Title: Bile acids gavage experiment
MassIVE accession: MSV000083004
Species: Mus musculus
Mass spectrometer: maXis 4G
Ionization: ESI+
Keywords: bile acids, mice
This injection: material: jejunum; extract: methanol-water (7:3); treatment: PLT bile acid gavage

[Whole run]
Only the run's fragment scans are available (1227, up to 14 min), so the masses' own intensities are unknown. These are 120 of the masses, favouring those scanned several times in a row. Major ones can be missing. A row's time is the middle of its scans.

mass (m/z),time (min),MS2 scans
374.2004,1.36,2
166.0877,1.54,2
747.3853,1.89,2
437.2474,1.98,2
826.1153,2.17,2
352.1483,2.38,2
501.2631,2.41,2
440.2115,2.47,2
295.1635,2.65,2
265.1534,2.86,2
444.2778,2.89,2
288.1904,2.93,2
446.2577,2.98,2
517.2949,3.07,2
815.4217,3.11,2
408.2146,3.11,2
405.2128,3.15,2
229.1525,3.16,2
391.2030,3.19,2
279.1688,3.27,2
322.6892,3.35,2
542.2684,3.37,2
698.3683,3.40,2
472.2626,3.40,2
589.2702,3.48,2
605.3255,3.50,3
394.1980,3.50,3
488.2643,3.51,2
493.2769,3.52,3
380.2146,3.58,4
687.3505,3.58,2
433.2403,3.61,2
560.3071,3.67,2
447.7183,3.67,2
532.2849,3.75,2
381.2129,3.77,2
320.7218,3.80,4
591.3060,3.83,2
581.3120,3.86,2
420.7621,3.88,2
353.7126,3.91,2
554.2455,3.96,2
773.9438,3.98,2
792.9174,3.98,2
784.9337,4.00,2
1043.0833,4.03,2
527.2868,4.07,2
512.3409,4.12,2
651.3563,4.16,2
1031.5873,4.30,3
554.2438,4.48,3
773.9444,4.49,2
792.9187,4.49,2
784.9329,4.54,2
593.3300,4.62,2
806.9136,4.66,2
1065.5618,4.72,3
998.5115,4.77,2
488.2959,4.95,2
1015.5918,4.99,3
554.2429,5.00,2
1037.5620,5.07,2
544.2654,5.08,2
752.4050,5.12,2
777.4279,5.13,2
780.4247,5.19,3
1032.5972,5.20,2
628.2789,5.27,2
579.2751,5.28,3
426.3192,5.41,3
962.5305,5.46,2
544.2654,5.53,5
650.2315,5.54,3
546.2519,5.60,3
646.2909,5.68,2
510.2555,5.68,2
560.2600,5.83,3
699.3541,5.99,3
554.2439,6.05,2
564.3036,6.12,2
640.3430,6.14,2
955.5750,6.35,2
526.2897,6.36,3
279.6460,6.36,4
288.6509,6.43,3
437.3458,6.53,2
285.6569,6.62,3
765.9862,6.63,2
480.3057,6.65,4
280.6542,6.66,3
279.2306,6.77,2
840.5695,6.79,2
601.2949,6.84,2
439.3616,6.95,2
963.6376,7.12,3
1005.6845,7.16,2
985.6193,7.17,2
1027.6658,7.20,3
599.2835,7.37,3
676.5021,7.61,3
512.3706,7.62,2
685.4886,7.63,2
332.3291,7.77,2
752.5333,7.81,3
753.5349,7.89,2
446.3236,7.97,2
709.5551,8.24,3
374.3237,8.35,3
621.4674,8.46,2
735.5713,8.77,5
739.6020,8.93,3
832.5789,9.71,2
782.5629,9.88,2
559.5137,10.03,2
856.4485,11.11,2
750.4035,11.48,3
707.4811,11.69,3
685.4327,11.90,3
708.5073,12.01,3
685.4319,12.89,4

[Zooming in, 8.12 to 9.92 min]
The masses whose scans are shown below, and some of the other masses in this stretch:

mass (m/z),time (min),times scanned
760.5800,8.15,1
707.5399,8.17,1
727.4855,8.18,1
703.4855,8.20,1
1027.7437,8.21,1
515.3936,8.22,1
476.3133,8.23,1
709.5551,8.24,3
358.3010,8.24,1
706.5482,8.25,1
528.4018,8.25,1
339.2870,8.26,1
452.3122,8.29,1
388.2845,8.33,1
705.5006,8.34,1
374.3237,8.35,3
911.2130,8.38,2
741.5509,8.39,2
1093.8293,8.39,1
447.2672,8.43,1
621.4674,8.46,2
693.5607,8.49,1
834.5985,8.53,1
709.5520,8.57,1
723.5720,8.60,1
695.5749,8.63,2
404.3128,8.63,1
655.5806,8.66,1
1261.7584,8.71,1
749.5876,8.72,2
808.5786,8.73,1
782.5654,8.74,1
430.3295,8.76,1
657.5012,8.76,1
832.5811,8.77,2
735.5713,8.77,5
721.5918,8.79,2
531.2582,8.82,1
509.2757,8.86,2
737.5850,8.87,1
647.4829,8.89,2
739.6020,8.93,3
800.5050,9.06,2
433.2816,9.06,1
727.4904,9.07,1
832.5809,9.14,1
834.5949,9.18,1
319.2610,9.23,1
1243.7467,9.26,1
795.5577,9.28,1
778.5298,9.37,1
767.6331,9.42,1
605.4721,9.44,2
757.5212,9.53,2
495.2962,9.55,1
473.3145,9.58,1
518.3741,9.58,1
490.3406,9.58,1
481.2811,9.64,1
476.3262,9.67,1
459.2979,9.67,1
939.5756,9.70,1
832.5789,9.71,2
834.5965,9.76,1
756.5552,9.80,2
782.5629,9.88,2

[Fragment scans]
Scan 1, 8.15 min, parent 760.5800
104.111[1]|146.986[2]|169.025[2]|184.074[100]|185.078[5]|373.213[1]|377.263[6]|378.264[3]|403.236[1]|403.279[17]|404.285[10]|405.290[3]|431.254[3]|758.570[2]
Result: Level 3: PC 34:1 | C42H82NO8P | [M+H]+.
Peak formulas, by exact mass: 184.074 = C5H15NO4P+

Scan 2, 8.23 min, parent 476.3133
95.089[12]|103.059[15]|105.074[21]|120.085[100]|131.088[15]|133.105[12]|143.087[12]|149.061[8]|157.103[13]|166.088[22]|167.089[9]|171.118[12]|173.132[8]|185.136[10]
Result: Composition C31H42NO3+; not identified further. This scan alone may not settle the call. Some main peaks are unassigned, so the spectrum may be mixed.

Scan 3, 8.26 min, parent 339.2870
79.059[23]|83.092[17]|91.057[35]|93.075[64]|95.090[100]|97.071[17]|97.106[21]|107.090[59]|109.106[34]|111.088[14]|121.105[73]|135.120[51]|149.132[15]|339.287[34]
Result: Best ion formula, uncertain: C21H39O3+. This ion alone may not settle the call. Some main peaks are unassigned, so the spectrum may be mixed.

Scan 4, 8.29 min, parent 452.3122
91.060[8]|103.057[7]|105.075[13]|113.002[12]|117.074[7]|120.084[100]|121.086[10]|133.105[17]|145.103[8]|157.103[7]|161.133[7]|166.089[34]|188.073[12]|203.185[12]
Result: Small ions: 161.133 C12H17+.

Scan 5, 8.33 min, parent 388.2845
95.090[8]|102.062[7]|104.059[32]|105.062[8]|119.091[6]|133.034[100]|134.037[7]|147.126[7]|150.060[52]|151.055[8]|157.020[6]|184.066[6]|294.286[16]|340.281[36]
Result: Best ion formula, uncertain: C21H42NO3S+. This scan alone may not settle the call. Some main peaks are unassigned, so the spectrum may be mixed.

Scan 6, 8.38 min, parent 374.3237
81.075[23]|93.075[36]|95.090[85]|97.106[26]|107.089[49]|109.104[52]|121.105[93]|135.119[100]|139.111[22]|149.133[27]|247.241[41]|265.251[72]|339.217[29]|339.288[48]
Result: Composition C21H44NO4+; not identified further. Some main peaks are unassigned, so the spectrum may be mixed.

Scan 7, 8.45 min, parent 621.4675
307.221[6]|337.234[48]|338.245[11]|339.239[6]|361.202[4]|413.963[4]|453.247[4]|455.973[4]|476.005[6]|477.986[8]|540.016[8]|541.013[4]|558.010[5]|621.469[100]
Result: Best ion formula, uncertain: C35H66NaO7+. Estimated probability 0.56.
Peak formulas, by exact mass: 621.469 = C35H66NaO7+ precursor; 337.234 = C18H34NaO4+

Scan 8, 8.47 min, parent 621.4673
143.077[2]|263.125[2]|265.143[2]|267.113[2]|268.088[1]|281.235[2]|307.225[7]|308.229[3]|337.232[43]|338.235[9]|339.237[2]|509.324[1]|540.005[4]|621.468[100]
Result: Best ion formula, uncertain: C35H66NaO7+. This scan alone may not settle the call.

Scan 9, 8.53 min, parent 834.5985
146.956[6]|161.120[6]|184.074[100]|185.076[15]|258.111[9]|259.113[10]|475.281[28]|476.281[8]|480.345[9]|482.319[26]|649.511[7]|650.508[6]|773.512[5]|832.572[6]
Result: Probably PC 40:6, C48H84NO8P, as [M+H]+. Estimated probability 0.76.
Peak formulas, by exact mass: 482.319 = C27H47O5P+•; 480.345 = C24H51NO6P+; 476.281 = C23H43NO7P+; 475.281 = C24H44O7P+; 259.113 = C19H15O+; 258.111 = C8H21NO6P+; 184.074 = C5H15NO4P+

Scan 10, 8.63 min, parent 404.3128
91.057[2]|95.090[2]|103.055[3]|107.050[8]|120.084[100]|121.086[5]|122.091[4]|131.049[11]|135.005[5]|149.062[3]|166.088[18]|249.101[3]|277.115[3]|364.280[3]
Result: Composition C25H42NO3+; not identified further. This scan alone may not settle the call. Some main peaks are unassigned, so the spectrum may be mixed.

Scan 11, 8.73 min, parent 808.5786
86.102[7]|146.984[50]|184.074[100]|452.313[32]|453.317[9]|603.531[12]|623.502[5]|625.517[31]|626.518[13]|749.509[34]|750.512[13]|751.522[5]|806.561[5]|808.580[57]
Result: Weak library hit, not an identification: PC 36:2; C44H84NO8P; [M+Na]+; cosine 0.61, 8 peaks. Precursor loses C3H9N to 749.509.

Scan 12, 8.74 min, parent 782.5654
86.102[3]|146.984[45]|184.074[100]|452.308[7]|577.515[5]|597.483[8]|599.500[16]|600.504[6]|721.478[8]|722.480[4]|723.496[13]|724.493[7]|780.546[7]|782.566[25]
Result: Composition C42H82NNaO8P+; not identified further. Estimated probability 0.97. Likely class: Glycerophospholipids.
Peak formulas, by exact mass: 782.566 = C42H82NNaO8P+ precursor; 724.493 = C38H72NNaO8P+ (loss of C4H10); 723.496 = C39H73NaO8P+ (loss of C3H9N); 146.984 = C4H4O4P+

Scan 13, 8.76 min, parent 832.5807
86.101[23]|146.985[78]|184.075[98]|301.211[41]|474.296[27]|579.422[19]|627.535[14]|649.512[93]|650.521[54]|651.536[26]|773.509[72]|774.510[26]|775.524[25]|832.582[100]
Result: Best ion formula, uncertain: C46H84NNaO8P+. Estimated probability 0.61. Likely class: Glycerophospholipids.
Peak formulas, by exact mass: 832.582 = C46H84NNaO8P+ precursor; 775.524 = C43H77NaO8P+ (loss of C3H7N); 773.509 = C43H75NaO8P+ (loss of C3H9N); 474.296 = C22H46NNaO6P+; 184.075 = C12H10NO+; 146.985 = C4H4O4P+

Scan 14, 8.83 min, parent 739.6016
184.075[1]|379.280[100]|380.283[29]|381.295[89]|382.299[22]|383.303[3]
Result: Best ion formula, uncertain: C42H84NaO8+. This scan alone may not settle the call.

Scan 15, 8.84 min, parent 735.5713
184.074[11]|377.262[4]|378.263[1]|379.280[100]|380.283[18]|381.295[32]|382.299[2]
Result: Best ion formula, uncertain: C42H80NaO8+. This scan alone may not settle the call.

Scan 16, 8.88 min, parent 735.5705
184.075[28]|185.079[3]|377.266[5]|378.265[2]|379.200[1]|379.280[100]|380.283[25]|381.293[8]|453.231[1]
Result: Composition C42H80NaO8+; not identified further.

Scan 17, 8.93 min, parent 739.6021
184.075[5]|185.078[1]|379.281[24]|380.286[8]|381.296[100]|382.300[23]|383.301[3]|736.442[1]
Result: Composition C42H84NaO8+; not identified further. This scan alone may not settle the call.

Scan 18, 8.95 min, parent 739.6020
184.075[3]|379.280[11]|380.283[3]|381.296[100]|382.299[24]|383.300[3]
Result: Composition C42H84NaO8+; not identified further. This scan alone may not settle the call.

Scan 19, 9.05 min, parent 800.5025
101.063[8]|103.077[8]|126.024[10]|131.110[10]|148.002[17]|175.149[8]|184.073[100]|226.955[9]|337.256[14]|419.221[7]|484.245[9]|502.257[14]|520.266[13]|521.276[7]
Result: Tentatively the lipid PC 34:5;O3 (C42H74NO11P, [M+H]+). Estimated probability 0.59.
Peak formulas, by exact mass: 520.266 = C24H43NO9P+; 502.257 = C24H41NO8P+; 484.245 = C24H39NO7P+; 184.073 = C5H15NO4P+; 175.149 = C13H19+; 103.077 = C5H11O2+

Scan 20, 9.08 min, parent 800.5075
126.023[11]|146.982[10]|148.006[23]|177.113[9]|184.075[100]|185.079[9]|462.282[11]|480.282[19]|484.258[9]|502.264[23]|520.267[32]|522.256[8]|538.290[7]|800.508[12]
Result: Tentatively the lipid PC 34:5;O3 (C42H74NO11P, [M+H]+). This scan alone may not settle the call. Estimated probability 0.55.
Peak formulas, by exact mass: 800.508 = C42H75NO11P+ precursor; 520.267 = C24H43NO9P+; 462.282 = C19H45NO9P+; 184.075 = C5H15NO4P+

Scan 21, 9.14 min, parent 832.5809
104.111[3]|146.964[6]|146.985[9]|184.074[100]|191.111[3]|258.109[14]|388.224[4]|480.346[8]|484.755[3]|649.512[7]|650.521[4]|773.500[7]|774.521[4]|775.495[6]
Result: C48H83NO8P+; most likely C48H82NO8P as [M+H]+. No structure assigned. Estimated probability 0.97. Likely class: Glycerophospholipids.
Peak formulas, by exact mass: 184.074 = C5H15NO4P+; 146.985 = C4H4O4P+

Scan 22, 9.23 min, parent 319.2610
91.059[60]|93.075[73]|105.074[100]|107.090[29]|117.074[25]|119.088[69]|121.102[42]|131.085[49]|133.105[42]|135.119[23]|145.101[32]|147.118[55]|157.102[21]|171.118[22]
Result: Best ion formula, uncertain: C21H35O2+. Some main peaks are unassigned, so the spectrum may be mixed.

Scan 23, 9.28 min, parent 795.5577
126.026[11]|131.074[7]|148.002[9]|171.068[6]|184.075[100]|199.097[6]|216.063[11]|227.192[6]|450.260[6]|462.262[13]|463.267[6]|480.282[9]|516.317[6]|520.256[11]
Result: C44H80N2O8P+; most likely C44H76NO8P as [M+NH4]+. No structure assigned. Estimated probability 0.76.
Peak formulas, by exact mass: 462.262 = C22H41NO7P+; 450.260 = C21H41NO7P+; 216.063 = C5H15NO6P+; 199.097 = C10H15O4+; 184.075 = C5H15NO4P+

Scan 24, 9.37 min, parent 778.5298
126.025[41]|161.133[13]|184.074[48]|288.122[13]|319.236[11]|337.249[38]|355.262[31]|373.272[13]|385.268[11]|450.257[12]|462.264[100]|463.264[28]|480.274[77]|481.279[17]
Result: Small ions: 161.133 C12H17+.

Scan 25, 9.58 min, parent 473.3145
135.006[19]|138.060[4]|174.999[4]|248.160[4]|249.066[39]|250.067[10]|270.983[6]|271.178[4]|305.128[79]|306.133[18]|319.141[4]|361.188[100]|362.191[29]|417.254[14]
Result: Best ion formula, uncertain: C29H46O3P+. This ion alone may not settle the call. Some main peaks are unassigned, so the spectrum may be mixed.

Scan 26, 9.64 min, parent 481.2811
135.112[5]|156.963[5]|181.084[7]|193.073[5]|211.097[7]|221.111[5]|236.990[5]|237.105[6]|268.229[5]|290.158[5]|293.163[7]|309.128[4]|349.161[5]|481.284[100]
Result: Composition C28H43NaO3P+; not identified further. This ion alone may not settle the call.

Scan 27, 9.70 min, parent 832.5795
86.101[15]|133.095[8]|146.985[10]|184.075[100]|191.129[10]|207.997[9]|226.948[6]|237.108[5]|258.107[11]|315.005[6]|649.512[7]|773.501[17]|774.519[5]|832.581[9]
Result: C48H83NO8P+; most likely C48H82NO8P as [M+H]+. No structure assigned. Estimated probability 0.97. Likely class: Glycerophospholipids.
Peak formulas, by exact mass: 832.581 = C48H83NO8P+ precursor; 315.005 = C15H8O6P+; 191.129 = C9H19O4+; 184.075 = C12H10NO+; 146.985 = C4H4O4P+

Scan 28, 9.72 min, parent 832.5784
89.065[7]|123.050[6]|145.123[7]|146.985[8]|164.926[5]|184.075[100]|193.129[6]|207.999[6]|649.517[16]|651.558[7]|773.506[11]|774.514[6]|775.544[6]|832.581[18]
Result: C48H83NO8P+; most likely C48H82NO8P as [M+H]+. No structure assigned. Estimated probability 0.84. Likely class: Glycerophospholipids.
Peak formulas, by exact mass: 832.581 = C48H83NO8P+ precursor; 184.075 = C12H10NO+; 146.985 = C4H4O4P+; 145.123 = C8H17O2+

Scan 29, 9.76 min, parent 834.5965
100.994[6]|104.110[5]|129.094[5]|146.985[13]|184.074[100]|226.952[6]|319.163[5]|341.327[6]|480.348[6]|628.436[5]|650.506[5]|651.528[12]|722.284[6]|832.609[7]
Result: Lipid PC 40:6 (C48H84NO8P, [M+H]+); chains and positions are not fixed. Estimated probability 1.00.
Peak formulas, by exact mass: 628.436 = C34H63NO7P+; 184.074 = C5H15NO4P+; 146.985 = C4H4O4P+

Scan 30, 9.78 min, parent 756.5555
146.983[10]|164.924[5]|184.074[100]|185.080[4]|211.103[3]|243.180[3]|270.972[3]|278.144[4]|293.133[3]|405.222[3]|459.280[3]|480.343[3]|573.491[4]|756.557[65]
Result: C42H79NO8P+; most likely C42H78NO8P as [M+H]+. No structure assigned. Estimated probability 0.93. Likely class: Glycerophospholipids.
Peak formulas, by exact mass: 756.557 = C42H79NO8P+ precursor; 184.074 = C5H15NO4P+

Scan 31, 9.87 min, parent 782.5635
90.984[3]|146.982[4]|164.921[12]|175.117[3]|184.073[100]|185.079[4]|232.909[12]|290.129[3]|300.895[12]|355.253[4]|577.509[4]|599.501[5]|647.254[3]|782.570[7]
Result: Best ion formula, uncertain: C44H81NO8P+. Estimated probability 0.76. Likely class: Glycerophospholipids.
Peak formulas, by exact mass: 782.570 = C44H81NO8P+ precursor; 599.501 = C39H67O4+; 184.073 = C5H15NO4P+

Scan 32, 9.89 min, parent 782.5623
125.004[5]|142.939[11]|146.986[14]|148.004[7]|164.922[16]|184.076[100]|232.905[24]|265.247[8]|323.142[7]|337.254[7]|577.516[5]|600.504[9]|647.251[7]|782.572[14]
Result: C44H81NO8P+; most likely C44H80NO8P as [M+H]+. No structure assigned. Estimated probability 0.76. Likely class: Glycerophospholipids.
Peak formulas, by exact mass: 782.572 = C44H81NO8P+ precursor; 337.254 = C24H33O+; 184.076 = C12H10NO+

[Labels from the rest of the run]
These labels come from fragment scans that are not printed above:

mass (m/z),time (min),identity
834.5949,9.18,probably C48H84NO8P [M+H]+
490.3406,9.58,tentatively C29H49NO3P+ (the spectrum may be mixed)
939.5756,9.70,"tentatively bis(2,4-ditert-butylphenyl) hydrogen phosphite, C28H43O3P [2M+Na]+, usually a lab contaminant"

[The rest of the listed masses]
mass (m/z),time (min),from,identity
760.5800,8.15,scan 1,"PC 34:1, C42H82NO8P [M+H]+"
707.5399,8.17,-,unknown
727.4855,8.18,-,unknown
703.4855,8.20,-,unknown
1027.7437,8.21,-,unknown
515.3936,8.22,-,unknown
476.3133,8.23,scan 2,probably C31H42NO3+ (the spectrum may be mixed)
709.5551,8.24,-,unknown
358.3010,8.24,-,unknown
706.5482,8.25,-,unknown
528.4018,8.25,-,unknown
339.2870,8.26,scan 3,tentatively C21H39O3+ (the spectrum may be mixed)
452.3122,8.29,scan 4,unknown
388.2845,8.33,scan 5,tentatively C21H42NO3S+ (the spectrum may be mixed)
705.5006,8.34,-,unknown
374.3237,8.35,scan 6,probably C21H44NO4+ (the spectrum may be mixed)
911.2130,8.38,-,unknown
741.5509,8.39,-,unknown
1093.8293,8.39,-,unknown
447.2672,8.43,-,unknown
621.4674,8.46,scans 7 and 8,tentatively C35H66NaO7+
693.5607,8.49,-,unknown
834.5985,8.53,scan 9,"likely PC 40:6, C48H84NO8P [M+H]+"
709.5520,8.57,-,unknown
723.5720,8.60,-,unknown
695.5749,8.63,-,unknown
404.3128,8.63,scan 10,probably C25H42NO3+ (the spectrum may be mixed)
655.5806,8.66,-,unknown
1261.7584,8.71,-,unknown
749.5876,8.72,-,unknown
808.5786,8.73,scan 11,unknown
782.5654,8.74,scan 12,C42H82NNaO8P+
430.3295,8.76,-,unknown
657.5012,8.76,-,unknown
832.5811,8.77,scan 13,tentatively C46H84NNaO8P+
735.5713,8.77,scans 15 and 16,tentatively C42H80NaO8+
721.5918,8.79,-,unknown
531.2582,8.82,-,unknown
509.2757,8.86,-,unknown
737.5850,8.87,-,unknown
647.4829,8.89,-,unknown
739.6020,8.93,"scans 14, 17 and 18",tentatively C42H84NaO8+
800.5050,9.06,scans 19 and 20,"tentatively PC 34:5;O3, C42H74NO11P [M+H]+"
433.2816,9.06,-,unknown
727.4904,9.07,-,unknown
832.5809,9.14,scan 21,probably C48H82NO8P [M+H]+
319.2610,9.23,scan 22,tentatively C21H35O2+ (the spectrum may be mixed)
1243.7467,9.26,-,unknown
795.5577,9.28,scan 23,probably C44H76NO8P [M+NH4]+
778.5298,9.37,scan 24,unknown
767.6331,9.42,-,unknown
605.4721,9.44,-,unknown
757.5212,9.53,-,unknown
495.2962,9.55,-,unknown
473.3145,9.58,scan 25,tentatively C29H46O3P+ (the spectrum may be mixed)
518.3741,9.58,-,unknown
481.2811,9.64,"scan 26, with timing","probably [M+Na]+ of the molecule that gives 939.5756 (C28H43O3P), usually a lab contaminant"
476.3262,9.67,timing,"probably [M+NH4]+ of the molecule that gives 939.5756 (C28H43O3P), usually a lab contaminant"
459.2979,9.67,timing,"probably [M+H]+ of the molecule that gives 939.5756 (C28H43O3P), usually a lab contaminant"
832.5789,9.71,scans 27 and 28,probably C48H82NO8P [M+H]+
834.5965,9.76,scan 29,"PC 40:6, C48H84NO8P [M+H]+"
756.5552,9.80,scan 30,probably C42H78NO8P [M+H]+
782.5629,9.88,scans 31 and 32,probably C44H80NO8P [M+H]+

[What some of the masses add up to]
- At 9.70 min, 4 masses probably come from one molecule, tentatively bis(2,4-ditert-butylphenyl) hydrogen phosphite (C28H43O3P), usually a lab contaminant: 939.5756 [2M+Na]+, 459.2979 [M+H]+, 481.2811 [M+Na]+ and 476.3262 [M+NH4]+.